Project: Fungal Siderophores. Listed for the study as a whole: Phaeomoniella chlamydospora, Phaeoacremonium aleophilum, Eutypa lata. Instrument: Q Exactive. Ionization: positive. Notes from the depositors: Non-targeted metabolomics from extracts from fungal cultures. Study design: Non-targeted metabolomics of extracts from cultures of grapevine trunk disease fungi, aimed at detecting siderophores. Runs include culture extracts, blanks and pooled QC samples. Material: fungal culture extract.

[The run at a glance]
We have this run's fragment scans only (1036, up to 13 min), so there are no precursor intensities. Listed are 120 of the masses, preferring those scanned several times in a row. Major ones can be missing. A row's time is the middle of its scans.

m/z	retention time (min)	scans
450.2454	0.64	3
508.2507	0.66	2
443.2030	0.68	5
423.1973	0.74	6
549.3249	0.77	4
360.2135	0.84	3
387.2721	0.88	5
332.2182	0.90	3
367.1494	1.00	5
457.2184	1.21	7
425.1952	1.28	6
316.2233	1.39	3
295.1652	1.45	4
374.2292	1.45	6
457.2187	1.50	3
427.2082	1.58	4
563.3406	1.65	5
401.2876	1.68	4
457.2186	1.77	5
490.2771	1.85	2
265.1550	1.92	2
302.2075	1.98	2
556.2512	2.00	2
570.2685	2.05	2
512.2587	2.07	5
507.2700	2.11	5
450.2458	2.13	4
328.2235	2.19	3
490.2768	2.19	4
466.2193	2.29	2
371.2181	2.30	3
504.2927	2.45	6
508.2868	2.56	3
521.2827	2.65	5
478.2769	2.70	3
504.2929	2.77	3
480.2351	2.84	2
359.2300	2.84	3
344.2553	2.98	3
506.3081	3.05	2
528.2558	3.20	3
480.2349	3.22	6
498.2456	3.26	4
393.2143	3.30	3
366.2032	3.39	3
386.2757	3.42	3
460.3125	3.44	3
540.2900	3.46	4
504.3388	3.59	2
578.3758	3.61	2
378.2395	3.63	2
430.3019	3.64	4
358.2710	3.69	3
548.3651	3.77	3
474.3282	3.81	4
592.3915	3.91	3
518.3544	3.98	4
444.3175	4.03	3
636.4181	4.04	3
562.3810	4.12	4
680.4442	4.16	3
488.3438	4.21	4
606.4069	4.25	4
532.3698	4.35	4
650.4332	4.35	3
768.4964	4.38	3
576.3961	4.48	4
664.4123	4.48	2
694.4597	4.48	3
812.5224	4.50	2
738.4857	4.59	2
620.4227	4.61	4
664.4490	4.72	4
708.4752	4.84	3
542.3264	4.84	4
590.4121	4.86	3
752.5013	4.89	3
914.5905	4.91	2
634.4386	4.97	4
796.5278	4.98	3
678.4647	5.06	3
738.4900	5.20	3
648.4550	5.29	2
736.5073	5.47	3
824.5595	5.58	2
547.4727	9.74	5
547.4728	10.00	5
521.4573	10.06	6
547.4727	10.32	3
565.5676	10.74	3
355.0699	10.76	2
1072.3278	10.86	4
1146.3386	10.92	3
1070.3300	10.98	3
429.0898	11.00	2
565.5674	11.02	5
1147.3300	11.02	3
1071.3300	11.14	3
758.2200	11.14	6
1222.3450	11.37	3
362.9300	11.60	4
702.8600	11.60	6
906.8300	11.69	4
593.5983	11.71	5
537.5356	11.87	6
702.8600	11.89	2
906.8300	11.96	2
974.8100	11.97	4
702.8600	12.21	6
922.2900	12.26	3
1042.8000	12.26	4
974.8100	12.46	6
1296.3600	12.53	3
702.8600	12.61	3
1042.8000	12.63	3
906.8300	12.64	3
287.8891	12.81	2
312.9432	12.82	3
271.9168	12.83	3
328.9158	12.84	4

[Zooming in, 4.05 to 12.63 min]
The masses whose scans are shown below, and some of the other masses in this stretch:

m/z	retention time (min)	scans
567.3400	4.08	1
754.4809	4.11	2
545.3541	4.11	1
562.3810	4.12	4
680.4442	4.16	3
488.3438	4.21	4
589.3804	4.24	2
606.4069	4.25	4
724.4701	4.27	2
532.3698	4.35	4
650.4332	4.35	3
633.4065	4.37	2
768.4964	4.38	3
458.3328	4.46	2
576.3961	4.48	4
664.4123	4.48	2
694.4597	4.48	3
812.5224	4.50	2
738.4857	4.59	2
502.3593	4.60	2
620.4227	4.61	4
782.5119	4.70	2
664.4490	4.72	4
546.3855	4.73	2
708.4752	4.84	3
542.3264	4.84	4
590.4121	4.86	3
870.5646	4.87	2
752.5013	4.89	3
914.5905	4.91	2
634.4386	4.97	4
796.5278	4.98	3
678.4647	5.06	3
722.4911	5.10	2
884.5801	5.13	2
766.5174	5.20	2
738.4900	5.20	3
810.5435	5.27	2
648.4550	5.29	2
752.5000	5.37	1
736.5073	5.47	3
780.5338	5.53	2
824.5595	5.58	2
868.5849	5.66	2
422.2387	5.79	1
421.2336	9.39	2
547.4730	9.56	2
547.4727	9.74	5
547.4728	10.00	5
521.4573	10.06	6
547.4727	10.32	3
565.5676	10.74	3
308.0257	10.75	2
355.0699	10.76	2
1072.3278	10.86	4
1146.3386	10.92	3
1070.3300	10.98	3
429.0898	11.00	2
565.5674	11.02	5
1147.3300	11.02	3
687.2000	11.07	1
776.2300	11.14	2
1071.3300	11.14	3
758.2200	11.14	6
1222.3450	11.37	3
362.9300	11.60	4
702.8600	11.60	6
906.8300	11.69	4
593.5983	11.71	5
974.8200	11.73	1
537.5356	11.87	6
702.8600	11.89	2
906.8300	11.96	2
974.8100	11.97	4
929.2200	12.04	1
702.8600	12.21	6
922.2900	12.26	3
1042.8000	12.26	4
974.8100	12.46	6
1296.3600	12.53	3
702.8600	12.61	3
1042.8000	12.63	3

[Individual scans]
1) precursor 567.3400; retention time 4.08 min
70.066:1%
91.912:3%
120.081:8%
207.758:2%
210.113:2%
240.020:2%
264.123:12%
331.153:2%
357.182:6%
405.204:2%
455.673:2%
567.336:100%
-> Low-mass fragments fit 120.081 C8H10N+, 70.066 C4H8N+. Possible markers: 120.081 (phenylalanine immonium). Formula: undetermined. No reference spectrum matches.

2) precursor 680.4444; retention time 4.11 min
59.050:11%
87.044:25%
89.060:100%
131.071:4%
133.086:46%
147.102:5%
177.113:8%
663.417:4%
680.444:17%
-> Ion C30H66NO15+, likely [M+NH4]+ of C30H62O15; structure open. Likely class: Organooxygen compounds.
Peaks: 59.050 C3H7O+; 87.044 C4H7O2+; 89.060 C4H9O2+; 133.086 C6H13O3+; 147.102 C7H15O3+; 177.113 C8H17O4+; 680.444 precursor
Possible structures for C30H62O15 [M+NH4]+ (probability): CCOCCOCCOCCOCCOCCOCCOCCOCCOCCOCCOCCOCCOCCOCCO 43%; OCCOCCOCCOCCOCCOCCOCCCCOCCOCCOCCOCCOCCOCCOCCO 17%; none of these 40%

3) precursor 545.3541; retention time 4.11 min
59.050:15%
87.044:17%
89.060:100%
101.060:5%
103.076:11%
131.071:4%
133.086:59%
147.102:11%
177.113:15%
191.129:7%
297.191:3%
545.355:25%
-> Ion C25H53O12+, likely [M+H]+ of C25H52O12; structure open. Likely class: Organooxygen compounds.
Peaks: 59.050 C3H7O+; 87.044 C4H7O2+; 89.060 C4H9O2+; 101.060 C5H9O2+; 103.076 C5H11O2+; 133.086 C6H13O3+; 147.102 C7H15O3+; 177.113 C8H17O4+; 191.129 C9H19O4+; 545.355 precursor

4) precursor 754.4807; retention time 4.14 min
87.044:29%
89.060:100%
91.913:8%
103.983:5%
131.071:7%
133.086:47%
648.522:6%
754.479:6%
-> Likely COCCOCCOCCOCCOCCOCCOCCOCCOCCOCCOCCOCCOCCOCCOCCOCCO (C33H68O17, [M+NH4]+).
Peaks: 87.044 C4H7O2+; 89.060 C4H9O2+; 131.071 C6H11O3+; 133.086 C6H13O3+; 754.479 precursor
Possible structures for C33H68O17 [M+NH4]+ (probability): COCCOCCOCCOCCOCCOCCOCCOCCOCCOCCOCCOCCOCCOCCOCCOCCO 83%; none of these 17%

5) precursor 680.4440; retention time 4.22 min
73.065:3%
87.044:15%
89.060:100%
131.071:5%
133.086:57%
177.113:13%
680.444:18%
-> Ion C30H66NO15+, likely [M+NH4]+ of C30H62O15; structure open. Likely class: Organooxygen compounds.
Peaks: 87.044 C4H7O2+; 89.060 C4H9O2+; 131.071 C6H11O3+; 133.086 C6H13O3+; 177.113 C8H17O4+; 680.444 precursor
Possible structures for C30H62O15 [M+NH4]+ (probability): CCOCCOCCOCCOCCOCCOCCOCCOCCOCCOCCOCCOCCOCCOCCO 43%; OCCOCCOCCOCCOCCOCCOCCCCOCCOCCOCCOCCOCCOCCOCCO 17%; none of these 40%

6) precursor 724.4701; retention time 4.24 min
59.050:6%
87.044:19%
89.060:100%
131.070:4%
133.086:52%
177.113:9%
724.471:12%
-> Best ion formula, uncertain: C32H70NO16+.
Peaks: 59.050 C3H7O+; 87.044 C4H7O2+; 89.060 C4H9O2+; 131.070 C6H11O3+; 133.086 C6H13O3+; 177.113 C8H17O4+; 724.471 precursor
Possible structures for C32H66O16 [M+NH4]+ (probability): OCCOCCOCCOCCOCCOCCOCCOCCCCOCCOCCOCCOCCOCCOCCOCCO (in silico) 11%; CCOCCOCCOCCOCCOCCOCCOCCOCCOCCOCCOCCOCCOCCOCCOCCO 4%; none of these 85%

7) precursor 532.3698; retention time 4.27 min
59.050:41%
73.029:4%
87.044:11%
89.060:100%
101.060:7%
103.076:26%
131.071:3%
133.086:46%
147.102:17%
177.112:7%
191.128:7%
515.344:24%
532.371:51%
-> Ion C24H54NO11+, likely [M+NH4]+ of C24H50O11; structure open.
Peaks: 59.050 C3H7O+; 87.044 C4H7O2+; 89.060 C4H9O2+; 101.060 C5H9O2+; 103.076 C5H11O2+; 133.086 C6H13O3+; 147.102 C7H15O3+; 177.112 C8H17O4+; 191.128 C9H19O4+; 515.344 C24H51O11+ (NH3 lost); 532.371 precursor
Possible structures for C24H50O11 [M+NH4]+ (probability): COCCOCCOCCOCCOCCOCCOCCOCCOCCOCCOC(C)C 17%; none of these 83%

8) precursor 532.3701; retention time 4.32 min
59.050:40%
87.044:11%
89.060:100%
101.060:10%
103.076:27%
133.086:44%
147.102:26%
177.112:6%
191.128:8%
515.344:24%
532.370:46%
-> Ion C24H54NO11+, likely [M+NH4]+ of C24H50O11; structure open. Likely class: Organooxygen compounds.
Peaks: 59.050 C3H7O+; 87.044 C4H7O2+; 89.060 C4H9O2+; 101.060 C5H9O2+; 103.076 C5H11O2+; 133.086 C6H13O3+; 147.102 C7H15O3+; 177.112 C8H17O4+; 191.128 C9H19O4+; 515.344 C24H51O11+ (NH3 lost); 532.370 precursor
Possible structures for C24H50O11 [M+NH4]+ (probability): COCCOCCOCCOCCOCCOCCOCCOCCOCCOCCOC(C)C 17%; none of these 83%

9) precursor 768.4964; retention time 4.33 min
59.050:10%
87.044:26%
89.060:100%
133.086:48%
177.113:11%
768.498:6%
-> Ion C34H74NO17+, likely [M+NH4]+ of C34H70O17; structure open. Likely class: Organooxygen compounds.
Peaks: 59.050 C3H7O+; 87.044 C4H7O2+; 89.060 C4H9O2+; 133.086 C6H13O3+; 177.113 C8H17O4+; 768.498 precursor
Possible structures for C34H70O17 [M+NH4]+ (probability): CCC(CO)(COCCOCCOCCOCCOCCOCCOCCO)COCCOCCOCCOCCOCCOCCOCCO (in silico) 7%; CCC(COCCOCCOCCOCCO)(COCCOCCOCCOCCOCCO)COCCOCCOCCOCCOCCO (in silico) 4%; none of these 89%

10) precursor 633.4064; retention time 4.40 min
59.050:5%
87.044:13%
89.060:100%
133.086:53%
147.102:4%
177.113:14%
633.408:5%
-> Best ion formula, uncertain: C29H61O14+. Likely class: Organooxygen compounds.
Peaks: 59.050 C3H7O+; 87.044 C4H7O2+; 89.060 C4H9O2+; 133.086 C6H13O3+; 177.113 C8H17O4+; 633.408 precursor

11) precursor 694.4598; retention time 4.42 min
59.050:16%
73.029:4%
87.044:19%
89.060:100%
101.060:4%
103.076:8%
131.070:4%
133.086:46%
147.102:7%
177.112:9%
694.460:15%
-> Ion C31H68NO15+, likely [M+NH4]+ of C31H64O15; structure open.
Peaks: 59.050 C3H7O+; 87.044 C4H7O2+; 89.060 C4H9O2+; 103.076 C5H11O2+; 133.086 C6H13O3+; 147.102 C7H15O3+; 177.112 C8H17O4+; 694.460 precursor

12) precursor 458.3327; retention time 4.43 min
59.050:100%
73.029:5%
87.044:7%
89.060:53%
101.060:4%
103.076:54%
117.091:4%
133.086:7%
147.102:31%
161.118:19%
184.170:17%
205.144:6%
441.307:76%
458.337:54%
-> Losses from the precursor: NH3 to 441.307. Low-mass fragments fit 161.118 C8H17O3+, 147.102 C7H15O3+, 133.086 C6H13O3+, 103.076 C5H11O2+, 89.060 C4H9O2+, 87.044 C4H7O2+, 73.029 C3H5O2+, 59.050 C3H7O+. Possible markers: 89.060 (polyethylene glycol unit). Formula: undetermined. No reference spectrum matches.

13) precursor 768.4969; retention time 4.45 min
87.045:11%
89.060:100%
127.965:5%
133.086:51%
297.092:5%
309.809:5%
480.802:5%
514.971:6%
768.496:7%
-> Ion C34H74NO17+, likely [M+NH4]+ of C34H70O17; structure open. Likely class: Organooxygen compounds.
Peaks: 87.045 C4H7O2+; 89.060 C4H9O2+; 133.086 C6H13O3+; 297.092 C21H13O2+; 768.496 precursor
Possible structures for C34H70O17 [M+NH4]+ (probability): CCOCCOCCOCCOCCOCCOCCOCCOCCOCCOCCOCCOCCOCCOCCOCCOCCO (in silico) 14%; none of these 86%

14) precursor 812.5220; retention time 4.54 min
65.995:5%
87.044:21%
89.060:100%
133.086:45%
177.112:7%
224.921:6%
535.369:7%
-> Ion C36H78NO18+, likely [M+NH4]+ of C36H74O18; structure open. This scan alone may not settle the call.
Peaks: 87.044 C4H7O2+; 89.060 C4H9O2+; 133.086 C6H13O3+; 177.112 C8H17O4+
Possible structures for C36H74O18 [M+NH4]+ (probability): CCC(COCCOCCOCCOCCOCCO)(COCCOCCOCCOCCOCCO)COCCOCCOCCOCCOCCO 29%; CCC(COCCOCCOCCOCCO)(COCCOCCOCCOCCO)COCCOCCOCCOCCOCCOCCOCCO (in silico) 4%; CCC(CO)(COCCOCCOCCOCCOCCOCCOCCO)COCCOCCOCCOCCOCCOCCOCCOCCO (in silico) 3%; none of these 64%

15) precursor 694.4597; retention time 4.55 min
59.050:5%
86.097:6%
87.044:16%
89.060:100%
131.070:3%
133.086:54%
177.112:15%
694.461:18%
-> Ion C31H68NO15+, likely [M+NH4]+ of C31H64O15; structure open.
Peaks: 59.050 C3H7O+; 87.044 C4H7O2+; 89.060 C4H9O2+; 133.086 C6H13O3+; 177.112 C8H17O4+; 694.461 precursor

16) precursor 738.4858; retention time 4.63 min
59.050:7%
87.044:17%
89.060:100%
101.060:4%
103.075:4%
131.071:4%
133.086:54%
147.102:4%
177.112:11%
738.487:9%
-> Ion C33H72NO16+, likely [M+NH4]+ of C33H68O16; structure open. Likely class: Organooxygen compounds.
Peaks: 59.050 C3H7O+; 87.044 C4H7O2+; 89.060 C4H9O2+; 131.071 C6H11O3+; 133.086 C6H13O3+; 177.112 C8H17O4+; 738.487 precursor
Possible structures for C33H68O16 [M+NH4]+ (probability): CCCOCCOCCOCCOCCOCCOCCOCCOCCOCCOCCOCCOCCOCCOCCOCCO 20%; none of these 80%

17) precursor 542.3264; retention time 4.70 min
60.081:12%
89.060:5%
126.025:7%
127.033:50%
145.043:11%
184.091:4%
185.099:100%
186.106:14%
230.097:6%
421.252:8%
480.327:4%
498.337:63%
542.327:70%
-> Losses from the precursor: CO2 to 498.337. Low-mass fragments fit 89.060 C4H9O2+, 60.081 C3H10N+. Tentative formulas, best first: C27H48N3O6S+, score 0.12. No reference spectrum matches.

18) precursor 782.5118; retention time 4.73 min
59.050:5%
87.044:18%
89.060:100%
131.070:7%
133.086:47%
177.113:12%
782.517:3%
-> Best ion formula, uncertain: C35H76NO17+.
Peaks: 59.050 C3H7O+; 87.044 C4H7O2+; 89.060 C4H9O2+; 131.070 C6H11O3+; 133.086 C6H13O3+; 177.113 C8H17O4+; 782.517 precursor

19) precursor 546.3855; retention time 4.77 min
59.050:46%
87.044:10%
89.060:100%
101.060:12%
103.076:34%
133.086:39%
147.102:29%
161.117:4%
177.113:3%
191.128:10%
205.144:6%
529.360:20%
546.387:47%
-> Best ion formula, uncertain: C25H56NO11+. Likely class: Organooxygen compounds.
Peaks: 59.050 C3H7O+; 87.044 C4H7O2+; 89.060 C4H9O2+; 101.060 C5H9O2+; 103.076 C5H11O2+; 133.086 C6H13O3+; 147.102 C7H15O3+; 161.117 C8H17O3+; 191.128 C9H19O4+; 205.144 C10H21O4+; 529.360 C25H53O11+ (NH3 lost); 546.387 precursor
Possible structures for C25H52O11 [M+NH4]+ (probability): CCCCOCCOCCOCCOCCOCCOCCOCCOCCOCCOCCOC 24%; none of these 76%

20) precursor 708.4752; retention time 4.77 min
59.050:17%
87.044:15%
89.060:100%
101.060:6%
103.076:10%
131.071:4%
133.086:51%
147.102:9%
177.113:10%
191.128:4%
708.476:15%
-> Ion C32H70NO15+, likely [M+NH4]+ of C32H66O15; structure open.
Peaks: 59.050 C3H7O+; 87.044 C4H7O2+; 89.060 C4H9O2+; 101.060 C5H9O2+; 103.076 C5H11O2+; 133.086 C6H13O3+; 147.102 C7H15O3+; 177.113 C8H17O4+; 708.476 precursor

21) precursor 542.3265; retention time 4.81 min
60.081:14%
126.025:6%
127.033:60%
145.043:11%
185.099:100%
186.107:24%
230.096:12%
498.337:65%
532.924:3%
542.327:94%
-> Losses from the precursor: CO2 to 498.337. Low-mass fragments fit 60.081 C3H10N+. Tentative formulas, best first: C27H48N3O6S+, score 0.08. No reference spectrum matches.

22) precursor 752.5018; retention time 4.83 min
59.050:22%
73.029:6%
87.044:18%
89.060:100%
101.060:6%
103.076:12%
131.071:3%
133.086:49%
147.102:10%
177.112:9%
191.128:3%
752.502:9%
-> Ion C34H74NO16+, likely [M+NH4]+ of C34H70O16; structure open. Likely class: Organooxygen compounds.
Peaks: 59.050 C3H7O+; 73.029 C3H5O2+; 87.044 C4H7O2+; 89.060 C4H9O2+; 101.060 C5H9O2+; 103.076 C5H11O2+; 133.086 C6H13O3+; 147.102 C7H15O3+; 177.112 C8H17O4+; 752.502 precursor

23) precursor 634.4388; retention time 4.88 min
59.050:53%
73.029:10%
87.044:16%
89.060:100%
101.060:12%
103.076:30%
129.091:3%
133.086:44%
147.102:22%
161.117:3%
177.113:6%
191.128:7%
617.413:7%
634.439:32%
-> Ion C29H64NO13+, likely [M+NH4]+ of C29H60O13; structure open. Likely class: Organooxygen compounds.
Peaks: 59.050 C3H7O+; 73.029 C3H5O2+; 87.044 C4H7O2+; 89.060 C4H9O2+; 101.060 C5H9O2+; 103.076 C5H11O2+; 133.086 C6H13O3+; 147.102 C7H15O3+; 177.113 C8H17O4+; 191.128 C9H19O4+; 617.413 C29H61O13+ (NH3 lost); 634.439 precursor
Possible structures for C29H60O13 [M+NH4]+ (probability): CCCCOCCOCCOCCOCCOCCOCCOCCOCCOCCOCCOCCOCCOC 14%; none of these 86%

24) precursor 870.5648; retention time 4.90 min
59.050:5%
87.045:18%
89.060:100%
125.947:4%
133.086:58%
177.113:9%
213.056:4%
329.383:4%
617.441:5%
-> Best ion formula, uncertain: C39H84NO19+.
Peaks: 59.050 C3H7O+; 87.045 C4H7O2+; 89.060 C4H9O2+; 133.086 C6H13O3+; 177.113 C8H17O4+; 213.056 C13H9O3+
Possible structures for C39H80O19 [M+NH4]+ (probability): CCCOCCOCCOCCOCCOCCOCCOCCOCCOCCOCCOCCOCCOCCOCCOCCOCCOCCOCCO 9%; COCCOCCOCCOCCOCC(CCOCCOCCOCCOCCO)(CCOCCOCCOCCOCCO)COCCOCCOCCOC 4%; none of these 87%

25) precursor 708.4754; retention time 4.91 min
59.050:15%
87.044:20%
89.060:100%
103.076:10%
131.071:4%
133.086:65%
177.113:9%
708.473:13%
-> Ion C32H70NO15+, likely [M+NH4]+ of C32H66O15; structure open. Likely class: Organooxygen compounds.
Peaks: 59.050 C3H7O+; 87.044 C4H7O2+; 89.060 C4H9O2+; 103.076 C5H11O2+; 133.086 C6H13O3+; 177.113 C8H17O4+; 708.473 precursor

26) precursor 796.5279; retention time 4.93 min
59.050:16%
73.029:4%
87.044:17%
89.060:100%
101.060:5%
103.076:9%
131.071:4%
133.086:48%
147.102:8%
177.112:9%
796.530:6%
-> Ion C36H78NO17+, likely [M+NH4]+ of C36H74O17; structure open. Likely class: Organooxygen compounds.
Peaks: 59.050 C3H7O+; 73.029 C3H5O2+; 87.044 C4H7O2+; 89.060 C4H9O2+; 101.060 C5H9O2+; 103.076 C5H11O2+; 133.086 C6H13O3+; 147.102 C7H15O3+; 177.112 C8H17O4+; 796.530 precursor

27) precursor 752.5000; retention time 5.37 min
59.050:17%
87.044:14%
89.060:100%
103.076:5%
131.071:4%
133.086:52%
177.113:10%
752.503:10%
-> Ion C34H74NO16+, likely [M+NH4]+ of C34H70O16; structure open. Likely class: Organooxygen compounds.
Peaks: 59.050 C3H7O+; 87.044 C4H7O2+; 89.060 C4H9O2+; 103.076 C5H11O2+; 131.071 C6H11O3+; 133.086 C6H13O3+; 177.113 C8H17O4+; 752.503 precursor

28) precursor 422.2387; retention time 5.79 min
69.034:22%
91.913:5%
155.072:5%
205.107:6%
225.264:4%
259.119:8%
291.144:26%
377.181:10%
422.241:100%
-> Losses from the precursor: C2H7N to 377.181. Low-mass fragments fit 69.034 C4H5O+. Tentative formulas, best first: C19H36NO9+, score 0.50. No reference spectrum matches.

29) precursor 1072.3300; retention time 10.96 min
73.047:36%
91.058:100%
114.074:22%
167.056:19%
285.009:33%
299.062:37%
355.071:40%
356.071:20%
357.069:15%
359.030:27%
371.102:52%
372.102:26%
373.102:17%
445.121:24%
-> Reads as siloxane background ion.

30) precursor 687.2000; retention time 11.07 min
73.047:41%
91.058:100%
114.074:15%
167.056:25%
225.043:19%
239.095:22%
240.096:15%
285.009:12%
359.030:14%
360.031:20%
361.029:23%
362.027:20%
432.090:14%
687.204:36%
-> Formula: undetermined. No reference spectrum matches.

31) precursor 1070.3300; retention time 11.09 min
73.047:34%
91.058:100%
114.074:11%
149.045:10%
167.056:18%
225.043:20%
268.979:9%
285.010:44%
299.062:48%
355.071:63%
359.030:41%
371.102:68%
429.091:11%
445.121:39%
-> Reads as siloxane background ion.

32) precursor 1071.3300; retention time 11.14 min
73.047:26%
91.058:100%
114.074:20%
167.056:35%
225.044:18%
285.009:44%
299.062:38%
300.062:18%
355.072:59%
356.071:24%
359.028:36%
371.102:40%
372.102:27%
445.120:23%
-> Reads as siloxane background ion.

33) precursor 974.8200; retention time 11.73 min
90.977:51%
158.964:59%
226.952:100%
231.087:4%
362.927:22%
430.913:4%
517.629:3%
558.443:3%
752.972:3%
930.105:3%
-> Reads as salt cluster ion.

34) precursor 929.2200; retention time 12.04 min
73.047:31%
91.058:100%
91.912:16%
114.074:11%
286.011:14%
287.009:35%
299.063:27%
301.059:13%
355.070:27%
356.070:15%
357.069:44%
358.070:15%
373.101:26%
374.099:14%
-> Formula: undetermined. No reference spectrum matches.

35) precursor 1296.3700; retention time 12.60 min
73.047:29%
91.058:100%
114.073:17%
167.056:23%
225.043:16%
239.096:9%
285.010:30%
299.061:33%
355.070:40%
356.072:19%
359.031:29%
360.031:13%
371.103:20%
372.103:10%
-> Reads as siloxane background ion.

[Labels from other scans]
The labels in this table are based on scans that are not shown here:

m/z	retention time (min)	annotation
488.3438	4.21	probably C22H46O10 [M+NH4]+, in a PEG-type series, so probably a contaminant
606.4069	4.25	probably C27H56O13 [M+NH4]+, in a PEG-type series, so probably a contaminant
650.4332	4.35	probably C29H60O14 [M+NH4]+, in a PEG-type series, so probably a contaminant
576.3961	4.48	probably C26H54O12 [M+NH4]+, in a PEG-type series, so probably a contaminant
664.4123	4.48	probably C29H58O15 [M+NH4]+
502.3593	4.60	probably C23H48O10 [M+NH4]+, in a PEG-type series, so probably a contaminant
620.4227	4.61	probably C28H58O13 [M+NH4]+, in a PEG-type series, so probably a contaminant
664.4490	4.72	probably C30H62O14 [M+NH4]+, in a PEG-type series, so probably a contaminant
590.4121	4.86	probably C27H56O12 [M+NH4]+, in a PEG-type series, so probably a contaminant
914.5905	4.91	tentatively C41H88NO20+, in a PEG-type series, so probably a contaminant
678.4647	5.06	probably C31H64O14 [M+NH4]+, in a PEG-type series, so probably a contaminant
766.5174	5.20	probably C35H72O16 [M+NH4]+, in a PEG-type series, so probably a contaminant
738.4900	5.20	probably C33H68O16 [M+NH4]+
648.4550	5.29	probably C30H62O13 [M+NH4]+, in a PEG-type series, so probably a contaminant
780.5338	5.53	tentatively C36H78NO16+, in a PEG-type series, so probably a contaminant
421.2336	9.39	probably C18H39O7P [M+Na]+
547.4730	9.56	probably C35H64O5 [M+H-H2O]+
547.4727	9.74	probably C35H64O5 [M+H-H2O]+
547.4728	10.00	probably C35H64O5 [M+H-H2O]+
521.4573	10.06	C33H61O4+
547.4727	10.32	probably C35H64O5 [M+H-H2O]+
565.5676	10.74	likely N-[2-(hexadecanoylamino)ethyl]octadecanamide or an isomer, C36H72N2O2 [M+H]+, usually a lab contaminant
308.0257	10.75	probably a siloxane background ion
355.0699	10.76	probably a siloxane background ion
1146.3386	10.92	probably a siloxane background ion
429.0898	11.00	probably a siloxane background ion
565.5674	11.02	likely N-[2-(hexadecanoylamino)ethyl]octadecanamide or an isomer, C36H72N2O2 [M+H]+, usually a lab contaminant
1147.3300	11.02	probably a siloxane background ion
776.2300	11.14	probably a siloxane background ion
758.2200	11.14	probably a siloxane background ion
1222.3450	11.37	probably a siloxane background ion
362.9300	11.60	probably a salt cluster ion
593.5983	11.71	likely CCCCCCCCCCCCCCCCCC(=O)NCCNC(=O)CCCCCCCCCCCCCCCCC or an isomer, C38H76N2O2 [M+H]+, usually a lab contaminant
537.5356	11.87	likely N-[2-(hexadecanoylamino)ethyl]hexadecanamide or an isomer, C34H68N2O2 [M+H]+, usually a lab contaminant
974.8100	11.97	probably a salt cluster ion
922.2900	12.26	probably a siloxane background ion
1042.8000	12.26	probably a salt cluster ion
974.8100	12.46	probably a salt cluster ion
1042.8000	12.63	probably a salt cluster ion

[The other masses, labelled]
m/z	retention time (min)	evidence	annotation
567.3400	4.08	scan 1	unlabelled
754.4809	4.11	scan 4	likely COCCOCCOCCOCCOCCOCCOCCOCCOCCOCCOCCOCCOCCOCCOCCOCCO, C33H68O17 [M+NH4]+, usually a lab contaminant
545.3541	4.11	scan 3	probably C25H52O12 [M+H]+
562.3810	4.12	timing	probably [M+NH4]+ of the molecule that gives 545.3541 (C25H52O12)
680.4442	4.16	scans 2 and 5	probably C30H62O15 [M+NH4]+, in a PEG-type series, so probably a contaminant
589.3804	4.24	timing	probably [M+H]+ of the molecule that gives 606.4069 (C27H56O13), in a PEG-type series, so probably a contaminant
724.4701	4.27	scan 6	tentatively C32H70NO16+, in a PEG-type series, so probably a contaminant
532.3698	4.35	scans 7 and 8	probably C24H50O11 [M+NH4]+, in a PEG-type series, so probably a contaminant
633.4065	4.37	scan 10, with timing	probably [M+H]+ of the molecule that gives 650.4332 (C29H60O14), in a PEG-type series, so probably a contaminant
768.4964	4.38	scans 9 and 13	probably C34H70O17 [M+NH4]+, in a PEG-type series, so probably a contaminant
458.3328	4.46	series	likely a PEG-type polymer or detergent, in a series with steps of C2H4O
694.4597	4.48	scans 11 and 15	probably C31H64O15 [M+NH4]+, in a PEG-type series, so probably a contaminant
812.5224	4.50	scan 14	probably C36H74O18 [M+NH4]+, in a PEG-type series, so probably a contaminant
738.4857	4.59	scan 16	probably C33H68O16 [M+NH4]+, in a PEG-type series, so probably a contaminant
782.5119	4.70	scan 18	tentatively C35H76NO17+, in a PEG-type series, so probably a contaminant
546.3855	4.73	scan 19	tentatively C25H56NO11+, in a PEG-type series, so probably a contaminant
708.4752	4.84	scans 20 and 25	probably C32H66O15 [M+NH4]+, in a PEG-type series, so probably a contaminant
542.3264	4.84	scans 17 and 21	unlabelled
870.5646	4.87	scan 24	tentatively C39H84NO19+, in a PEG-type series, so probably a contaminant
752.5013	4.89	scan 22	probably C34H70O16 [M+NH4]+, in a PEG-type series, so probably a contaminant
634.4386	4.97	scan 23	probably C29H60O13 [M+NH4]+, in a PEG-type series, so probably a contaminant
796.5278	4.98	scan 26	probably C36H74O17 [M+NH4]+, in a PEG-type series, so probably a contaminant
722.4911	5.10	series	likely a PEG-type polymer or detergent, in a series with steps of C2H4O
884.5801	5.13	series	likely a PEG-type polymer or detergent, in a series with steps of C2H4O
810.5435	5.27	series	likely a PEG-type polymer or detergent, in a series with steps of C2H4O
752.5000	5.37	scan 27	probably C34H70O16 [M+NH4]+, in a PEG-type series, so probably a contaminant
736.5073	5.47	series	likely a PEG-type polymer or detergent, in a series with steps of C2H4O
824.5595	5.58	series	likely a PEG-type polymer or detergent, in a series with steps of C2H4O
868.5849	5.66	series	likely a PEG-type polymer or detergent, in a series with steps of C2H4O
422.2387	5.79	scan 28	unlabelled
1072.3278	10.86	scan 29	probably a siloxane background ion
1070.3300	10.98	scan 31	probably a siloxane background ion
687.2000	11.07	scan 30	unlabelled
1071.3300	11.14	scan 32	probably a siloxane background ion
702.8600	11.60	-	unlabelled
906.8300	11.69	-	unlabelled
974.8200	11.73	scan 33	probably a salt cluster ion
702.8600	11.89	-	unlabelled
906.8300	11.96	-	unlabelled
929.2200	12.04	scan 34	unlabelled
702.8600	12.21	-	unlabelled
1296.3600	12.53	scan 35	probably a siloxane background ion
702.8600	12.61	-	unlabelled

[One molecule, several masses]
- At 4.11 min, 2 masses probably come from one molecule, C25H52O12: 545.3541 [M+H]+ and 562.3810 [M+NH4]+.
- At 4.25 min, 2 masses probably come from one molecule, C27H56O13, in a PEG-type series, so probably a contaminant: 606.4069 [M+NH4]+ and 589.3804 [M+H]+.
- At 4.35 min, 2 masses probably come from one molecule, C29H60O14, in a PEG-type series, so probably a contaminant: 650.4332 [M+NH4]+ and 633.4065 [M+H]+.